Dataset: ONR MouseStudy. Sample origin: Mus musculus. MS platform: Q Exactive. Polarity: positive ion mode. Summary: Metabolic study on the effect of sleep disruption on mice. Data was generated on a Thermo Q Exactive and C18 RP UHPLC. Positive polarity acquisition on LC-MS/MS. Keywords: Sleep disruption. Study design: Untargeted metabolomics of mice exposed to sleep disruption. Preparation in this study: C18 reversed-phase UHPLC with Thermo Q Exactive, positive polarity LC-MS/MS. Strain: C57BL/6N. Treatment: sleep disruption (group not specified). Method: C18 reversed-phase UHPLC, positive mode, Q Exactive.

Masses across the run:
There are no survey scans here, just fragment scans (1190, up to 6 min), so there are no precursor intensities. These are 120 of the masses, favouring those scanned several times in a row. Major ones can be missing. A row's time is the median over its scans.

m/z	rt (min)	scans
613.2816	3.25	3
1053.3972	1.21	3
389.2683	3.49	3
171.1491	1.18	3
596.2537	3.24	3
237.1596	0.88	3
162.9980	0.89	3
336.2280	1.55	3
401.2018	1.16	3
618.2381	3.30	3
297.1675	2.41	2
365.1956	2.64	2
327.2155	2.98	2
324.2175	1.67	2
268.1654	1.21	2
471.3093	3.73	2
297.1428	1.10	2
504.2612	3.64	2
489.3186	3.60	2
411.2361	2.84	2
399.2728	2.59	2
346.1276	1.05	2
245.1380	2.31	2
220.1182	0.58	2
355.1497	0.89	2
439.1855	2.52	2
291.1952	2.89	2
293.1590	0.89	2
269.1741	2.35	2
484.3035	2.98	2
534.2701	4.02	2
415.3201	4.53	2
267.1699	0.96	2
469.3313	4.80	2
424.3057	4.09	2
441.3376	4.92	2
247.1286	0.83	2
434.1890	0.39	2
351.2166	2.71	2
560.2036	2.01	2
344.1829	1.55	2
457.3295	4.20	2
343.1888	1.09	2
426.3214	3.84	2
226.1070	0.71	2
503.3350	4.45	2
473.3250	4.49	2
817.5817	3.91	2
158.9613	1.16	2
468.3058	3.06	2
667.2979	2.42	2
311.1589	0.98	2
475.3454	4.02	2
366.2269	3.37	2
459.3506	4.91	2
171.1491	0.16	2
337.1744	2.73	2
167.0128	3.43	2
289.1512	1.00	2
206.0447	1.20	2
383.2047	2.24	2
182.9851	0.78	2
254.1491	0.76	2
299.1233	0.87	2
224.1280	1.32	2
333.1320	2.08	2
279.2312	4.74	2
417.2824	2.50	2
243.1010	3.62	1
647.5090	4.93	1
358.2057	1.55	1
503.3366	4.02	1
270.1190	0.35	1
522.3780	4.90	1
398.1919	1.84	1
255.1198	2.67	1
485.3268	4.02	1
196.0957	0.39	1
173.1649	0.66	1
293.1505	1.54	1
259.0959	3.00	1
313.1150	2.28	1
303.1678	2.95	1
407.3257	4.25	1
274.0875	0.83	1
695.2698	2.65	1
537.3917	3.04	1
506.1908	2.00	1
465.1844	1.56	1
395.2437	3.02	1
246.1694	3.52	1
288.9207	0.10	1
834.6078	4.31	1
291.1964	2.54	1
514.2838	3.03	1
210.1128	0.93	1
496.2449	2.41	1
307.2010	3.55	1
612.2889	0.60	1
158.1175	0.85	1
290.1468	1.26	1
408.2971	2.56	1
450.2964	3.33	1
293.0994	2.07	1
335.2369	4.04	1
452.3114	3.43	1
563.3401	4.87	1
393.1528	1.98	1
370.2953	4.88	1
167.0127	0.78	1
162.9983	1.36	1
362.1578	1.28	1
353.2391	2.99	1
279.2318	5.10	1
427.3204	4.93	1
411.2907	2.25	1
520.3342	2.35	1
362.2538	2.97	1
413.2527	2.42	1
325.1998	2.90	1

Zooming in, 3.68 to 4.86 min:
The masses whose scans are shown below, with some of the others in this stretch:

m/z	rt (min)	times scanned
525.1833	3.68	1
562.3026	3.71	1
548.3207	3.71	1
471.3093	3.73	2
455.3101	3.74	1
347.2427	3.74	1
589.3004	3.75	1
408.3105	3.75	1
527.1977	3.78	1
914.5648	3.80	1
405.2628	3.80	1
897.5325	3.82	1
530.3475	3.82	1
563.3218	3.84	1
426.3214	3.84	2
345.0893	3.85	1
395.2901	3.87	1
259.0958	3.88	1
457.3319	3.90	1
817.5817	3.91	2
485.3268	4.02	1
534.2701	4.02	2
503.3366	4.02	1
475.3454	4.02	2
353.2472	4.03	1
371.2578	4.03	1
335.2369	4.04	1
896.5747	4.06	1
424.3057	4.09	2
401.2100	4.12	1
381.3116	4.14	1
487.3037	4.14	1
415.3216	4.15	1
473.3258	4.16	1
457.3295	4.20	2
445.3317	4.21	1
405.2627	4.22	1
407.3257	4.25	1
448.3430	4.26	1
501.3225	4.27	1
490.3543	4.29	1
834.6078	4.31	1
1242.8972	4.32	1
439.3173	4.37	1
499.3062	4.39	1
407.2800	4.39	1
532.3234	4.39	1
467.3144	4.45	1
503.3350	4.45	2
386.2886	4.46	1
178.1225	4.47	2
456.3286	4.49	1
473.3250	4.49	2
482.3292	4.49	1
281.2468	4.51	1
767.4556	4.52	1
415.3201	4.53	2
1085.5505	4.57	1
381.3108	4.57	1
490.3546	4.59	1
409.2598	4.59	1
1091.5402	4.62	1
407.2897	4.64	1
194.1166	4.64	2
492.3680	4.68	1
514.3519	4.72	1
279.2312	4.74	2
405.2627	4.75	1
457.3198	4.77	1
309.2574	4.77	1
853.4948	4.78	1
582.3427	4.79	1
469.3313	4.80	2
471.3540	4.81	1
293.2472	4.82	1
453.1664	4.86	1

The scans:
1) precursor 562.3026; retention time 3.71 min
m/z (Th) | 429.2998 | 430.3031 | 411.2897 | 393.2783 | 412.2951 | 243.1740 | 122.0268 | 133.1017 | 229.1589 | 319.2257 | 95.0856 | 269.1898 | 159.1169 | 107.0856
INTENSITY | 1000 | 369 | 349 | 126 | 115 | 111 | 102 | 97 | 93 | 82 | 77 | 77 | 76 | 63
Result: Likely formula C27H44O9S ([M+NH4]+, ion C27H48NO9S+).

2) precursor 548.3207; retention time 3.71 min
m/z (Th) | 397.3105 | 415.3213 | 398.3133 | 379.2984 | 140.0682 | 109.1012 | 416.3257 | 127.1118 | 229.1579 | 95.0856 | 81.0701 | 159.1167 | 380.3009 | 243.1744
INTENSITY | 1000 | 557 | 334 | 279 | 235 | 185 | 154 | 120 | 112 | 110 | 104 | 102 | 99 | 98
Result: Tentative composition C27H50NO8S+.

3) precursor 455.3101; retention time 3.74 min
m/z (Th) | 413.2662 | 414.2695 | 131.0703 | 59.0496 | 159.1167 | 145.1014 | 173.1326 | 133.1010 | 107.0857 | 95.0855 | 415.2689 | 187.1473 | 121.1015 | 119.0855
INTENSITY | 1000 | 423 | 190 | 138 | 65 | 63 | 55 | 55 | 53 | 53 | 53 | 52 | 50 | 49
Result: Tentative composition C27H44NaO4+. This scan alone may not settle the call. Estimated probability 0.52.
Peaks:
413.2662 = C24H38NaO4+ loss of C3H6
187.1473 = C14H19+
173.1326 = C13H17+
159.1167 = C12H15+
145.1014 = C11H13+
133.1010 = C10H13+
131.0703 = C6H11O3+
121.1015 = C9H13+
119.0855 = C9H11+
107.0857 = C8H11+
95.0855 = C7H11+
59.0496 = C3H7O+

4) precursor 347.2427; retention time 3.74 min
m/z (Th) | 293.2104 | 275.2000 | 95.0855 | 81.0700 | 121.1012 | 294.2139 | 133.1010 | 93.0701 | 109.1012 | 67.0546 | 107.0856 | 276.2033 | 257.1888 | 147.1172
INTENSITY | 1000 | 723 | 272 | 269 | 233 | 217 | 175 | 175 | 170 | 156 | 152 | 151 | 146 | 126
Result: Likely formula C18H34O6 ([M+H]+, ion C18H35O6+). Estimated probability 1.00. Likely class: Fatty Acyls.
Peaks:
293.2104 = C18H29O3+ loss of 3 H2O
275.2000 = C18H27O2+
257.1888 = C18H25O+
147.1172 = C11H15+
133.1010 = C10H13+
121.1012 = C9H13+
109.1012 = C8H13+
107.0856 = C8H11+
95.0855 = C7H11+
93.0701 = C7H9+
81.0700 = C6H9+
67.0546 = C5H7+

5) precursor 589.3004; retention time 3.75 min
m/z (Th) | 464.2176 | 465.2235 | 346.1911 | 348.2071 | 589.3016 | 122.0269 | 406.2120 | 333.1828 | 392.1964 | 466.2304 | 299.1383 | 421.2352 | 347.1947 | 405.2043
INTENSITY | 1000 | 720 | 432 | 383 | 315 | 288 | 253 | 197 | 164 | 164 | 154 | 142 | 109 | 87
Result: Likely formula C33H40N4O6 ([M+H]+, ion C33H41N4O6+). Estimated probability 0.83. Likely class: Tetrapyrroles and derivatives.
Peaks:
589.3016 = C33H41N4O6+ precursor
466.2304 = C26H32N3O5+
465.2235 = C26H31N3O5+•
464.2176 = C26H30N3O5+
406.2120 = C24H28N3O3+
392.1964 = C23H26N3O3+
348.2071 = C22H26N3O+
346.1911 = C22H24N3O+
299.1383 = C17H19N2O3+
Structure candidates for C33H40N4O6 [M+H]+, most likely first:
CC=C1C(=CC2=NC(=Cc3[nH]c(CC4NC(=O)C(CC)=C4C)c(C)c3CCC(=O)O)C(CCC(=O)O)=C2C)NC(=O)C1C (in silico) (0.10)
not listed (0.90)

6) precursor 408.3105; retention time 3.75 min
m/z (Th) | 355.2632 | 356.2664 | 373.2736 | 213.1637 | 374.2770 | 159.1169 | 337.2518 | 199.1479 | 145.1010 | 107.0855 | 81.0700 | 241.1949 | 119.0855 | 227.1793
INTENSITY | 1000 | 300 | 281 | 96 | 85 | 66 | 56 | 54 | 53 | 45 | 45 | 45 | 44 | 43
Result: [M+NH4]+ of C24H38O4; a weak lead is 7alpha-hydroxy-3-oxo-5beta-cholan-24-oate, CC(CCC(=O)O)C1CCC2C3C(O)CC4CC(=O)CCC4(C)C3CCC12C or something close to it. Estimated probability 0.69. Likely class: Steroids and steroid derivatives.
Peaks:
373.2736 = C24H37O3+ loss of H2O + NH3
355.2632 = C24H35O2+ loss of 2 H2O + NH3
337.2518 = C24H33O+
213.1637 = C16H21+
199.1479 = C15H19+
159.1169 = C12H15+
145.1010 = C11H13+
119.0855 = C9H11+
107.0855 = C8H11+
81.0700 = C6H9+

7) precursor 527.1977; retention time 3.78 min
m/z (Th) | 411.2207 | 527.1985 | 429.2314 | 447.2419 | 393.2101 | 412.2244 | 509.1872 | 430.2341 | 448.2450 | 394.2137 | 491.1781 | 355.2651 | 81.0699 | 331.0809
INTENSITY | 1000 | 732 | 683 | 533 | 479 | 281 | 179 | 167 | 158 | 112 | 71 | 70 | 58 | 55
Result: Neutral losses: H2O to 509.1872, SO3 to 447.2419. Small ions: 81.0699 C6H9+. No confident formula. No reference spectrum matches.

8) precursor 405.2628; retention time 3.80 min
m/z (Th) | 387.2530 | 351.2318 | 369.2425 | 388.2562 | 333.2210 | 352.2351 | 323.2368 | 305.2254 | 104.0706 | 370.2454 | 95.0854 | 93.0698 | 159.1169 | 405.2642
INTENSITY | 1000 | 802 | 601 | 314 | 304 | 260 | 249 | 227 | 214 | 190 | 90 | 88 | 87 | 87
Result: Likely formula C24H36O5 ([M+H]+, ion C24H37O5+). Estimated probability 0.96.
Peaks:
405.2642 = C24H37O5+ precursor
387.2530 = C24H35O4+ loss of H2O
369.2425 = C24H33O3+ loss of 2 H2O
351.2318 = C24H31O2+ loss of 3 H2O
333.2210 = C24H29O+
323.2368 = C23H31O+
305.2254 = C23H29+
159.1169 = C12H15+
95.0854 = C7H11+
93.0698 = C7H9+
Structure candidates for C24H36O5 [M+H]+, most likely first:
7beta-hydroxy-3,12-dioxo-5beta-cholan-24-oate, CC(CCC(=O)O)C1CCC2C3C(O)CC4CC(=O)CCC4(C)C3CC(=O)C12C (0.19)
3alpha-Hydroxy-1,7-dioxo-5beta-cholan-24-oic Acid, CC(CCC(=O)O)C1CCC2C3C(=O)CC4CC(O)CC(=O)C4(C)C3CCC12C (0.05)
6,7-diketolithocholic acid, CC(CCC(=O)O)C1CCC2C3C(=O)C(=O)C4CC(O)CCC4(C)C3CCC12C (0.05)
2beta,3beta-Dihydroxy-6-oxo-5alpha-chol-7-en-24-oic acid, CC(CCC(=O)O)C1CCC2C3=CC(=O)C4CC(O)C(O)CC4(C)C3CCC21C (0.03)
not listed (0.68)

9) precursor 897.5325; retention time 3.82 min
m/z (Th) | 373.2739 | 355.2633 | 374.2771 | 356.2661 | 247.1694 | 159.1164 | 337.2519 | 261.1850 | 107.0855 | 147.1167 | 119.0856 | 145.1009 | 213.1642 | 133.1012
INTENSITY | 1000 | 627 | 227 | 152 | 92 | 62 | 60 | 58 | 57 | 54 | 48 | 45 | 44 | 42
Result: Small ions: 159.1164 C12H15+, 147.1167 C11H15+, 107.0855 C8H11+. No confident formula. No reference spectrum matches.

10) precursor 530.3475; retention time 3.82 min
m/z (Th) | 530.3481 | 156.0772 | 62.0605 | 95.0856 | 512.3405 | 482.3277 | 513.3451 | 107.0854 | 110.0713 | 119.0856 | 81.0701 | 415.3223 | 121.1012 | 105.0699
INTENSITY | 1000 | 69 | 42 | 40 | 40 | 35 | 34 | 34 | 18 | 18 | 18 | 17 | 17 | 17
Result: Tentative composition C28H52NO6S+. This scan alone may not settle the call. Estimated probability 0.67.
Peaks:
530.3481 = C28H52NO6S+ precursor
513.3451 = C28H51NO5S+•
512.3405 = C28H50NO5S+ loss of H2O
482.3277 = C27H48NO4S+ loss of CH4O2
121.1012 = C9H13+
119.0856 = C9H11+
107.0854 = C8H11+
105.0699 = C8H9+
95.0856 = C7H11+
81.0701 = C6H9+
62.0605 = C2H8NO+

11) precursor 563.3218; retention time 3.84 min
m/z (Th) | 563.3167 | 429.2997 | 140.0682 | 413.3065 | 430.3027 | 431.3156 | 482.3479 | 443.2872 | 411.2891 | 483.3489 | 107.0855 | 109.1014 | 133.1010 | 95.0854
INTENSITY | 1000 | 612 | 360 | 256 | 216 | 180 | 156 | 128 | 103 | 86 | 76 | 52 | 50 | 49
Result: Small ions: 133.1010 C10H13+, 109.1014 C8H13+, 107.0855 C8H11+, 95.0854 C7H11+. No confident formula. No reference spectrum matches.

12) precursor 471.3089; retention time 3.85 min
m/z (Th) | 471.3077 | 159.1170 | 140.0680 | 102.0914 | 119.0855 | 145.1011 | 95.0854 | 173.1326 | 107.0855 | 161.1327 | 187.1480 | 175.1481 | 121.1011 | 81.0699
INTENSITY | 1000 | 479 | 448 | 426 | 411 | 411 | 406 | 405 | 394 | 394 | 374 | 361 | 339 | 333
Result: Small ions: 173.1326 C13H17+, 161.1327 C12H17+, 159.1170 C12H15+, 145.1011 C11H13+, 121.1011 C9H13+, 119.0855 C9H11+, 107.0855 C8H11+, 95.0854 C7H11+, 81.0699 C6H9+. No confident formula. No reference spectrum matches.

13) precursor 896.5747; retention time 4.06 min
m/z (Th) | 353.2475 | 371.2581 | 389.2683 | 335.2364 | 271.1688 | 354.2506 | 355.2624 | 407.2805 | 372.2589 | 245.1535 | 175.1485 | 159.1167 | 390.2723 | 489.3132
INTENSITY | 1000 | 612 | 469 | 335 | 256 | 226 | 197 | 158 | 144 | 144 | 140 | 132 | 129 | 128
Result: Small ions: 159.1167 C12H15+. No confident formula. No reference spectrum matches.

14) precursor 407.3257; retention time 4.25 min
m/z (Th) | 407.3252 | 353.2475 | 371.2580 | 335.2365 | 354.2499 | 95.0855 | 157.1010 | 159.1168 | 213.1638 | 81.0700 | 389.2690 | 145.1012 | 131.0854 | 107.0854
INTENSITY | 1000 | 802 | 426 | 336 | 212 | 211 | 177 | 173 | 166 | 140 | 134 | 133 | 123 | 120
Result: Small ions: 159.1168 C12H15+, 157.1010 C12H13+, 145.1012 C11H13+, 131.0854 C10H11+, 107.0854 C8H11+, 95.0855 C7H11+, 81.0700 C6H9+. No confident formula. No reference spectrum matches.

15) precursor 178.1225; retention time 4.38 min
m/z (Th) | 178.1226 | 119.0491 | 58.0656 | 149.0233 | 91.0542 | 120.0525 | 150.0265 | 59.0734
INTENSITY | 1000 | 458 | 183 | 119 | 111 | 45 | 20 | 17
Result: Ion formula C11H16NO+; adduct and structure open. Estimated probability 1.00. Likely class: Benzene and substituted derivatives.
Peaks:
178.1226 = C11H16NO+ precursor
119.0491 = C8H7O+ loss of C3H9N
91.0542 = C7H7+ loss of C4H9NO
58.0656 = C3H8N+
Structure candidates for C11H16NO [M]+, most likely first:
(3-formylphenyl)methyl-trimethylazanium, C[N+](C)(C)Cc1cccc(C=O)c1 (0.34)
(2-formylphenyl)methyl-trimethylazanium, C[N+](C)(C)Cc1ccccc1C=O (0.27)
trimethyl(phenacyl)azanium, C[N+](C)(C)CC(=O)c1ccccc1 (0.16)
(4-formylphenyl)methyl-trimethylazanium, C[N+](C)(C)Cc1ccc(C=O)cc1 (0.04)
not listed (0.19)

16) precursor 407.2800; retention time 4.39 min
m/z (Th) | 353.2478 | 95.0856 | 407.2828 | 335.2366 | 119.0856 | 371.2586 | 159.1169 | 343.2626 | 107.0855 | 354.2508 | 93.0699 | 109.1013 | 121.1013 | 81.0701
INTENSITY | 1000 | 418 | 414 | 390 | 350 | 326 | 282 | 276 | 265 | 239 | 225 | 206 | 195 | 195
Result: Likely formula C24H38O5 ([M+H]+, ion C24H39O5+). Estimated probability 0.94. Likely class: Steroids and steroid derivatives.
Peaks:
407.2828 = C24H39O5+ precursor
371.2586 = C24H35O3+ loss of 2 H2O
353.2478 = C24H33O2+ loss of 3 H2O
343.2626 = C23H35O2+ loss of CH2O2 + H2O
335.2366 = C24H31O+
159.1169 = C12H15+
121.1013 = C9H13+
119.0856 = C9H11+
109.1013 = C8H13+
107.0855 = C8H11+
95.0856 = C7H11+
93.0699 = C7H9+
81.0701 = C6H9+
Structure candidates for C24H38O5 [M+H]+, most likely first:
CC(CCC(=O)O)C1CCC2C3C(=O)C(O)C4CC(O)CCC4(C)C3CCC12C (0.14)
3alpha,12beta-Dihydroxy-11-oxo-5beta-cholan-24-oic Acid, CC(CCC(=O)O)C1CCC2C3CCC4CC(O)CCC4(C)C3C(=O)C(O)C12C (0.06)
7-Ketodeoxycholic acid, CC(CCC(=O)O)C1CCC2C3C(=O)CC4CC(O)CCC4(C)C3CC(O)C12C (0.04)
CC(CCC(=O)O)C1CCC2C3CCC4CC(O)CCC4(C)C3CC(=O)OC12C (0.04)
not listed (0.72)

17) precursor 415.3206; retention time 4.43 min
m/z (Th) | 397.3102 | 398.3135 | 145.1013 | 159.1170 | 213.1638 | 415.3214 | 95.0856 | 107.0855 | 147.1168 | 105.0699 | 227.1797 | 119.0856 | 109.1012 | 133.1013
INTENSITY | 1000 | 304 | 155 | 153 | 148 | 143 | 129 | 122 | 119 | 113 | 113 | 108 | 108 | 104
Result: Ion formula C27H43O3+; adduct and structure open. Estimated probability 1.00. Likely class: Steroids and steroid derivatives.
Peaks:
415.3214 = C27H43O3+ precursor
397.3102 = C27H41O2+ loss of H2O
227.1797 = C17H23+
213.1638 = C16H21+
159.1170 = C12H15+
147.1168 = C11H15+
145.1013 = C11H13+
133.1013 = C10H13+
119.0856 = C9H11+
109.1012 = C8H13+
107.0855 = C8H11+
105.0699 = C8H9+
95.0856 = C7H11+

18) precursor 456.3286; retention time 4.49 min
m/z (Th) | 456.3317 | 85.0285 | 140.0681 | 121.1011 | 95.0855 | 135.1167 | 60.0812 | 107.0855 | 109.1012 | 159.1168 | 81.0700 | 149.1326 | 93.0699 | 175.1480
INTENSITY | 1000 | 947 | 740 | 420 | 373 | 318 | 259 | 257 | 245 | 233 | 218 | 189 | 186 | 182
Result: Tentative composition C25H46NO6+. This scan alone may not settle the call. Estimated probability 0.59.
Peaks:
456.3317 = C25H46NO6+ precursor
175.1480 = C13H19+
159.1168 = C12H15+
149.1326 = C11H17+
135.1167 = C10H15+
121.1011 = C9H13+
109.1012 = C8H13+
107.0855 = C8H11+
95.0855 = C7H11+
93.0699 = C7H9+
85.0285 = C4H5O2+
81.0700 = C6H9+

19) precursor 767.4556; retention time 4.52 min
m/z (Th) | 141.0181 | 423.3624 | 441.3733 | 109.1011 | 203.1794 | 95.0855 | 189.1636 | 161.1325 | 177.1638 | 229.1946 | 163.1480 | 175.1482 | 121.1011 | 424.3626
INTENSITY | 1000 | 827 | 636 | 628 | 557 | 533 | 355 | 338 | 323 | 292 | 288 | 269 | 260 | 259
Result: [M+H]+ of C41H66O13; probably Soyasaponin IV, CC1(C)CC(O)C2(C)CCC3(C)C(=CCC4C5(C)CCC(OC6OC(C(=O)O)C(O)C(O)C6OC6OCC(O)C(O)C6O)C(C)(CO)C5CCC43C)C2C1 or a near isomer. Estimated probability 0.89.
Peaks:
441.3733 = C30H49O2+
423.3624 = C30H47O+
229.1946 = C17H25+
203.1794 = C15H23+
189.1636 = C14H21+
177.1638 = C13H21+
175.1482 = C13H19+
163.1480 = C12H19+
161.1325 = C12H17+
141.0181 = C6H5O4+
121.1011 = C9H13+
109.1011 = C8H13+
95.0855 = C7H11+
Structure candidates for C41H66O13 [M+H]+, most likely first:
Soyasaponin IV, CC1(C)CC(O)C2(C)CCC3(C)C(=CCC4C5(C)CCC(OC6OC(C(=O)O)C(O)C(O)C6OC6OCC(O)C(O)C6O)C(C)(CO)C5CCC43C)C2C1 (0.18)
not listed (0.82)

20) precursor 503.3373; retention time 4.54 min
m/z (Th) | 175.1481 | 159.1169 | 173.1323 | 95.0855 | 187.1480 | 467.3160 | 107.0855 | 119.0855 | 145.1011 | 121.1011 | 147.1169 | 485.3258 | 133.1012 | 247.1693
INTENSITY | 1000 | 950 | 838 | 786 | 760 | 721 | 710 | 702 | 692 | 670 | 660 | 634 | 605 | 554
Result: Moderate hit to ilexgeninA, CC1CCC2(C(=O)O)CCC3(C)C(=CCC4C5(C)CCC(O)C(C)(C(=O)O)C5CCC43C)C2C1(C)O; C30H46O6 as [M+H]+. The formula is firmer than the structure. Belongs to Prenol lipids.
Peaks:
485.3258 = C30H45O5+ loss of H2O
467.3160 = C30H43O4+ loss of 2 H2O
247.1693 = C16H23O2+
187.1480 = C14H19+
175.1481 = C13H19+
173.1323 = C13H17+
159.1169 = C12H15+
147.1169 = C11H15+
145.1011 = C11H13+
133.1012 = C10H13+
121.1011 = C9H13+
119.0855 = C9H11+
107.0855 = C8H11+
95.0855 = C7H11+

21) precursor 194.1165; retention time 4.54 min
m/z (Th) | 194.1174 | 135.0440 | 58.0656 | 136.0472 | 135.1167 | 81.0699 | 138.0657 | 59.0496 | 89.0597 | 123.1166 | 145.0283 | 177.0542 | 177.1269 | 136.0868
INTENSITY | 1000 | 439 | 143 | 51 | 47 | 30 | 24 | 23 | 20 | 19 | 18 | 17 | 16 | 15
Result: Ion formula C11H16NO2+; adduct and structure open. Estimated probability 1.00.
Peaks:
194.1174 = C11H16NO2+ precursor
135.1167 = C10H15+ loss of CHNO2
135.0440 = C8H7O2+ loss of C3H9N
123.1166 = C9H15+ loss of C2HNO2
81.0699 = C6H9+
59.0496 = C3H7O+
58.0656 = C3H8N+

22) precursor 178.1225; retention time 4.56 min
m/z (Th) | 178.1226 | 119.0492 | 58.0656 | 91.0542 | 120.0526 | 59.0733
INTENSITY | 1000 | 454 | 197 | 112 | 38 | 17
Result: Ion formula C11H16NO+; adduct and structure open. Estimated probability 1.00. Likely class: Benzene and substituted derivatives.
Peaks:
178.1226 = C11H16NO+ precursor
119.0492 = C8H7O+ loss of C3H9N
91.0542 = C7H7+ loss of C4H9NO
58.0656 = C3H8N+
Structure candidates for C11H16NO [M]+, most likely first:
(3-formylphenyl)methyl-trimethylazanium, C[N+](C)(C)Cc1cccc(C=O)c1 (0.34)
(2-formylphenyl)methyl-trimethylazanium, C[N+](C)(C)Cc1ccccc1C=O (0.27)
trimethyl(phenacyl)azanium, C[N+](C)(C)CC(=O)c1ccccc1 (0.16)
(4-formylphenyl)methyl-trimethylazanium, C[N+](C)(C)Cc1ccc(C=O)cc1 (0.04)
not listed (0.19)

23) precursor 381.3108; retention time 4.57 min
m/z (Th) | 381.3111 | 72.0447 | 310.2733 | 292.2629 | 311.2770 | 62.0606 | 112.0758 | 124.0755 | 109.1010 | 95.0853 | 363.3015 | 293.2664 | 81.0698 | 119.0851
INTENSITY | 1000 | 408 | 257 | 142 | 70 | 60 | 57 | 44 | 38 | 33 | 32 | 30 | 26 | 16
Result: Tentative composition C22H41N2O3+. Estimated probability 0.69.
Peaks:
381.3111 = C22H41N2O3+ precursor
363.3015 = C22H39N2O2+ loss of H2O
310.2733 = C19H36NO2+ loss of C3H5NO
292.2629 = C19H34NO+ loss of C3H7NO2
124.0755 = C7H10NO+
119.0851 = C9H11+
112.0758 = C6H10NO+
109.1010 = C8H13+
95.0853 = C7H11+
81.0698 = C6H9+
72.0447 = C3H6NO+
62.0606 = C2H8NO+

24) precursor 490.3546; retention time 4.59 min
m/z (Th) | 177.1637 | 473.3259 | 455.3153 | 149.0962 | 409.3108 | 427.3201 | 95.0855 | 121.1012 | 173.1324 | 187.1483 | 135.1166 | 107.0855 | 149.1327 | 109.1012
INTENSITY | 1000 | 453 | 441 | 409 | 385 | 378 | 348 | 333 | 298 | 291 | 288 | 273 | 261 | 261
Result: Likely formula C29H44O5 ([M+NH4]+, ion C29H48NO5+). Estimated probability 0.92.
Peaks:
473.3259 = C29H45O5+ loss of NH3
455.3153 = C29H43O4+ loss of H2O + NH3
427.3201 = C28H43O3+ loss of CH5NO2
409.3108 = C28H41O2+
187.1483 = C14H19+
177.1637 = C13H21+
173.1324 = C13H17+
149.1327 = C11H17+
149.0962 = C10H13O+
135.1166 = C10H15+
121.1012 = C9H13+
109.1012 = C8H13+
107.0855 = C8H11+
95.0855 = C7H11+

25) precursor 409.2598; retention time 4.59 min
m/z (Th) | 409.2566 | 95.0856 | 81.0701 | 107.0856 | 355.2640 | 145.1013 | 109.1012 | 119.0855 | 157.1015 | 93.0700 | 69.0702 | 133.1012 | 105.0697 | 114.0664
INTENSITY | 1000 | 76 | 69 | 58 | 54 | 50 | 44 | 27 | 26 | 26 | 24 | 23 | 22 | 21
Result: Small ions: 157.1015 C12H13+, 145.1013 C11H13+, 133.1012 C10H13+, 119.0855 C9H11+, 109.1012 C8H13+, 107.0856 C8H11+, 105.0697 C8H9+, 95.0856 C7H11+, 93.0700 C7H9+, 81.0701 C6H9+, 69.0702 C5H9+. Candidate ion formulas, none certain: C24H33N4O2+ 0.18. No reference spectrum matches.

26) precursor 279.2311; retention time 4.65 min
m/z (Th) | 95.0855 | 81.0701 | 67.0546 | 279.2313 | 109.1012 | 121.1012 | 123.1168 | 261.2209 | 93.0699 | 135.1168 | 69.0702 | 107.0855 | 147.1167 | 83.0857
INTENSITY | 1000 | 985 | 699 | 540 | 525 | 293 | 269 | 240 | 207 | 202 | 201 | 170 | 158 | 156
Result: Ion formula C18H31O2+; adduct and structure open. Estimated probability 1.00. Likely class: Fatty Acyls.
Peaks:
279.2313 = C18H31O2+ precursor
261.2209 = C18H29O+ loss of H2O
147.1167 = C11H15+
135.1168 = C10H15+
123.1168 = C9H15+
121.1012 = C9H13+
109.1012 = C8H13+
107.0855 = C8H11+
95.0855 = C7H11+
93.0699 = C7H9+
83.0857 = C6H11+
81.0701 = C6H9+
69.0702 = C5H9+
67.0546 = C5H7+

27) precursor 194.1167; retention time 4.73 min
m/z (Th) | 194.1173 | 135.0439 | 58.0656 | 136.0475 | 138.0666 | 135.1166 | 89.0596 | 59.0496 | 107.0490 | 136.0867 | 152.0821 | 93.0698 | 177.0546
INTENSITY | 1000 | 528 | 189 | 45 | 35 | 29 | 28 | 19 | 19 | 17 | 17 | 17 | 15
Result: Ion formula C11H16NO2+; adduct and structure open. Estimated probability 1.00.
Peaks:
194.1173 = C11H16NO2+ precursor
135.1166 = C10H15+ loss of CHNO2
135.0439 = C8H7O2+ loss of C3H9N
58.0656 = C3H8N+

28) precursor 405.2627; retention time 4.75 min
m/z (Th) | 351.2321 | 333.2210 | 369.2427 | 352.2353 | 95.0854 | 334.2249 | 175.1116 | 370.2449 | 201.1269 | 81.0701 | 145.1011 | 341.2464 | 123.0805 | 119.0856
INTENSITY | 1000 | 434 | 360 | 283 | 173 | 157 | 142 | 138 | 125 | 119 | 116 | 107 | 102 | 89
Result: Likely formula C24H36O5 ([M+H]+, ion C24H37O5+). Estimated probability 0.93. Likely class: Steroids and steroid derivatives.
Peaks:
369.2427 = C24H33O3+ loss of 2 H2O
351.2321 = C24H31O2+ loss of 3 H2O
341.2464 = C23H33O2+ loss of CH2O2 + H2O
333.2210 = C24H29O+
201.1269 = C14H17O+
175.1116 = C12H15O+
145.1011 = C11H13+
123.0805 = C8H11O+
119.0856 = C9H11+
95.0854 = C7H11+
81.0701 = C6H9+
Structure candidates for C24H36O5 [M+H]+, most likely first:
6,7-diketolithocholic acid, CC(CCC(=O)O)C1CCC2C3C(=O)C(=O)C4CC(O)CCC4(C)C3CCC12C (0.07)
2beta,3beta-Dihydroxy-6-oxo-5alpha-chol-7-en-24-oic acid, CC(CCC(=O)O)C1CCC2C3=CC(=O)C4CC(O)C(O)CC4(C)C3CCC21C (0.04)
not listed (0.89)

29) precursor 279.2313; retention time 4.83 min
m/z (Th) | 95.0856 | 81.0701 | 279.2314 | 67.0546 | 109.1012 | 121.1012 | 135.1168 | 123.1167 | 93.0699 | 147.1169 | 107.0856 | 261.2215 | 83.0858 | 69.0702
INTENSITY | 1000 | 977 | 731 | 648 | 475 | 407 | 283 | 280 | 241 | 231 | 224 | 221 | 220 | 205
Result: Ion formula C18H31O2+; adduct and structure open. Estimated probability 1.00. Likely class: Fatty Acyls.
Peaks:
279.2314 = C18H31O2+ precursor
261.2215 = C18H29O+ loss of H2O
147.1169 = C11H15+
135.1168 = C10H15+
123.1167 = C9H15+
121.1012 = C9H13+
109.1012 = C8H13+
107.0856 = C8H11+
95.0856 = C7H11+
93.0699 = C7H9+
83.0858 = C6H11+
81.0701 = C6H9+
69.0702 = C5H9+
67.0546 = C5H7+

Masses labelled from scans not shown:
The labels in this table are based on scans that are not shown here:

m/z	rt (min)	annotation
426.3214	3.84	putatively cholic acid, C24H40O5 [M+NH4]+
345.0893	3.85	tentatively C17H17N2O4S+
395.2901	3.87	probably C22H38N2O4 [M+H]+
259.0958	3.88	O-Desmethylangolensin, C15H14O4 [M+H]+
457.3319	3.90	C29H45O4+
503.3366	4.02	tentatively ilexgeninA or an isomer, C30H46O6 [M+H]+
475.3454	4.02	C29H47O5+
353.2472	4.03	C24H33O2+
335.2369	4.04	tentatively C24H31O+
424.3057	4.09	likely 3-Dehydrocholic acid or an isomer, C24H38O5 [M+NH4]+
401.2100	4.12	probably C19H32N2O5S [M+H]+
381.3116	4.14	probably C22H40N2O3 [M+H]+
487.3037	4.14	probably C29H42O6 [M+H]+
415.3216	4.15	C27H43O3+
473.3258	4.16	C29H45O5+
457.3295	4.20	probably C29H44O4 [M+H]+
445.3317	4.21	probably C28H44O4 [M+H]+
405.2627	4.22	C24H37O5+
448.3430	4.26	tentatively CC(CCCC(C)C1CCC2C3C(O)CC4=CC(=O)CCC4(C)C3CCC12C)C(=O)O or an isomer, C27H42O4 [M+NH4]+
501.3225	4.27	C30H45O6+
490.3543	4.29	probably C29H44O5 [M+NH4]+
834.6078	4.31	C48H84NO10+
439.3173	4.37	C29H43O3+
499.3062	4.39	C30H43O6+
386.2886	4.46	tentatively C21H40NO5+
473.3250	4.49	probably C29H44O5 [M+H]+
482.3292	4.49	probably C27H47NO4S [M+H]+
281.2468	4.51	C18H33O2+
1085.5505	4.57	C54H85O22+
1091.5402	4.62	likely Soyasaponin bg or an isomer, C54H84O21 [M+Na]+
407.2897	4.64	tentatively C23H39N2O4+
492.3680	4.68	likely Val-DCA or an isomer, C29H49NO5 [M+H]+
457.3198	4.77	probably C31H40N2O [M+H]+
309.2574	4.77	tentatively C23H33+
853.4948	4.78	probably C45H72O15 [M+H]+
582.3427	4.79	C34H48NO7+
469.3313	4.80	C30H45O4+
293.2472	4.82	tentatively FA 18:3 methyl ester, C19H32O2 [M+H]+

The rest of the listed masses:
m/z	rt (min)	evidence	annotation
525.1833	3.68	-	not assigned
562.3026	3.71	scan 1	probably C27H44O9S [M+NH4]+
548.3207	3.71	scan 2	tentatively C27H50NO8S+
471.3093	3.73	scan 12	not assigned
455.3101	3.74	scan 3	tentatively C27H44NaO4+
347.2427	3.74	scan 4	probably C18H34O6 [M+H]+
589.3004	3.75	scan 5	probably C33H40N4O6 [M+H]+
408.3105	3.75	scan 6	tentatively 7alpha-hydroxy-3-oxo-5beta-cholan-24-oate or an isomer, C24H38O4 [M+NH4]+
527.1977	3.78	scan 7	not assigned
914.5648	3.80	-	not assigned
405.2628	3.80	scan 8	probably C24H36O5 [M+H]+
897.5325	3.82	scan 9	not assigned
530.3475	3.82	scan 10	tentatively C28H52NO6S+
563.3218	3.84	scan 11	not assigned
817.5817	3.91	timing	probably [2M+H]+ of the molecule that gives 426.3214 (putatively cholic acid)
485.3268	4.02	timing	probably [M+H-H2O]+ of the molecule that gives 503.3366 (tentatively ilexgeninA or an isomer)
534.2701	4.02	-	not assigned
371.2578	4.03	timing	probably [M+H-2H2O]+ of the molecule that gives 424.3057 (likely 3-Dehydrocholic acid or an isomer)
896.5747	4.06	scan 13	not assigned
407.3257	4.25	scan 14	not assigned
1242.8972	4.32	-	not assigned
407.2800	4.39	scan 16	probably C24H38O5 [M+H]+
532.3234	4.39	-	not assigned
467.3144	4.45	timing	probably [M+H-2H2O]+ of the molecule that gives 503.3350 (tentatively ilexgeninA or an isomer)
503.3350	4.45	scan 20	tentatively ilexgeninA or an isomer, C30H46O6 [M+H]+
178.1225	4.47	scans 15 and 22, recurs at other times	C11H16NO+ (perhaps background, or a peak's tail)
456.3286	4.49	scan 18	tentatively C25H46NO6+
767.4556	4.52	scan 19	likely Soyasaponin IV or an isomer, C41H66O13 [M+H]+
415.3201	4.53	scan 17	C27H43O3+
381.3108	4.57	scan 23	tentatively C22H41N2O3+
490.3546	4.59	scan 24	probably C29H44O5 [M+NH4]+
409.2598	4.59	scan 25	not assigned
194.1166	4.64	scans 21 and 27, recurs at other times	C11H16NO2+ (perhaps background, or a peak's tail)
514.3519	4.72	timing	probably [M+Na]+ of the molecule that gives 492.3680 (likely Val-DCA or an isomer)
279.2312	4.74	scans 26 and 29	C18H31O2+
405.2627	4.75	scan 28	probably C24H36O5 [M+H]+
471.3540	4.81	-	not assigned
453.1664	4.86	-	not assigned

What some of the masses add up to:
- At 3.84 min, 2 masses probably come from one molecule, putatively cholic acid (C24H40O5): 426.3214 [M+NH4]+ and 817.5817 [2M+H]+.
- At 4.02 min, 2 masses probably come from one molecule, tentatively ilexgeninA or an isomer (C30H46O6): 503.3366 [M+H]+ and 485.3268 [M+H-H2O]+.
- At 4.09 min, 2 masses probably come from one molecule, likely 3-Dehydrocholic acid or an isomer (C24H38O5): 424.3057 [M+NH4]+ and 371.2578 [M+H-2H2O]+.
- At 4.45 min, 2 masses probably come from one molecule, tentatively ilexgeninA or an isomer (C30H46O6): 503.3350 [M+H]+ and 467.3144 [M+H-2H2O]+.
- At 4.68 min, 2 masses probably come from one molecule, likely Val-DCA or an isomer (C29H49NO5): 492.3680 [M+H]+ and 514.3519 [M+Na]+.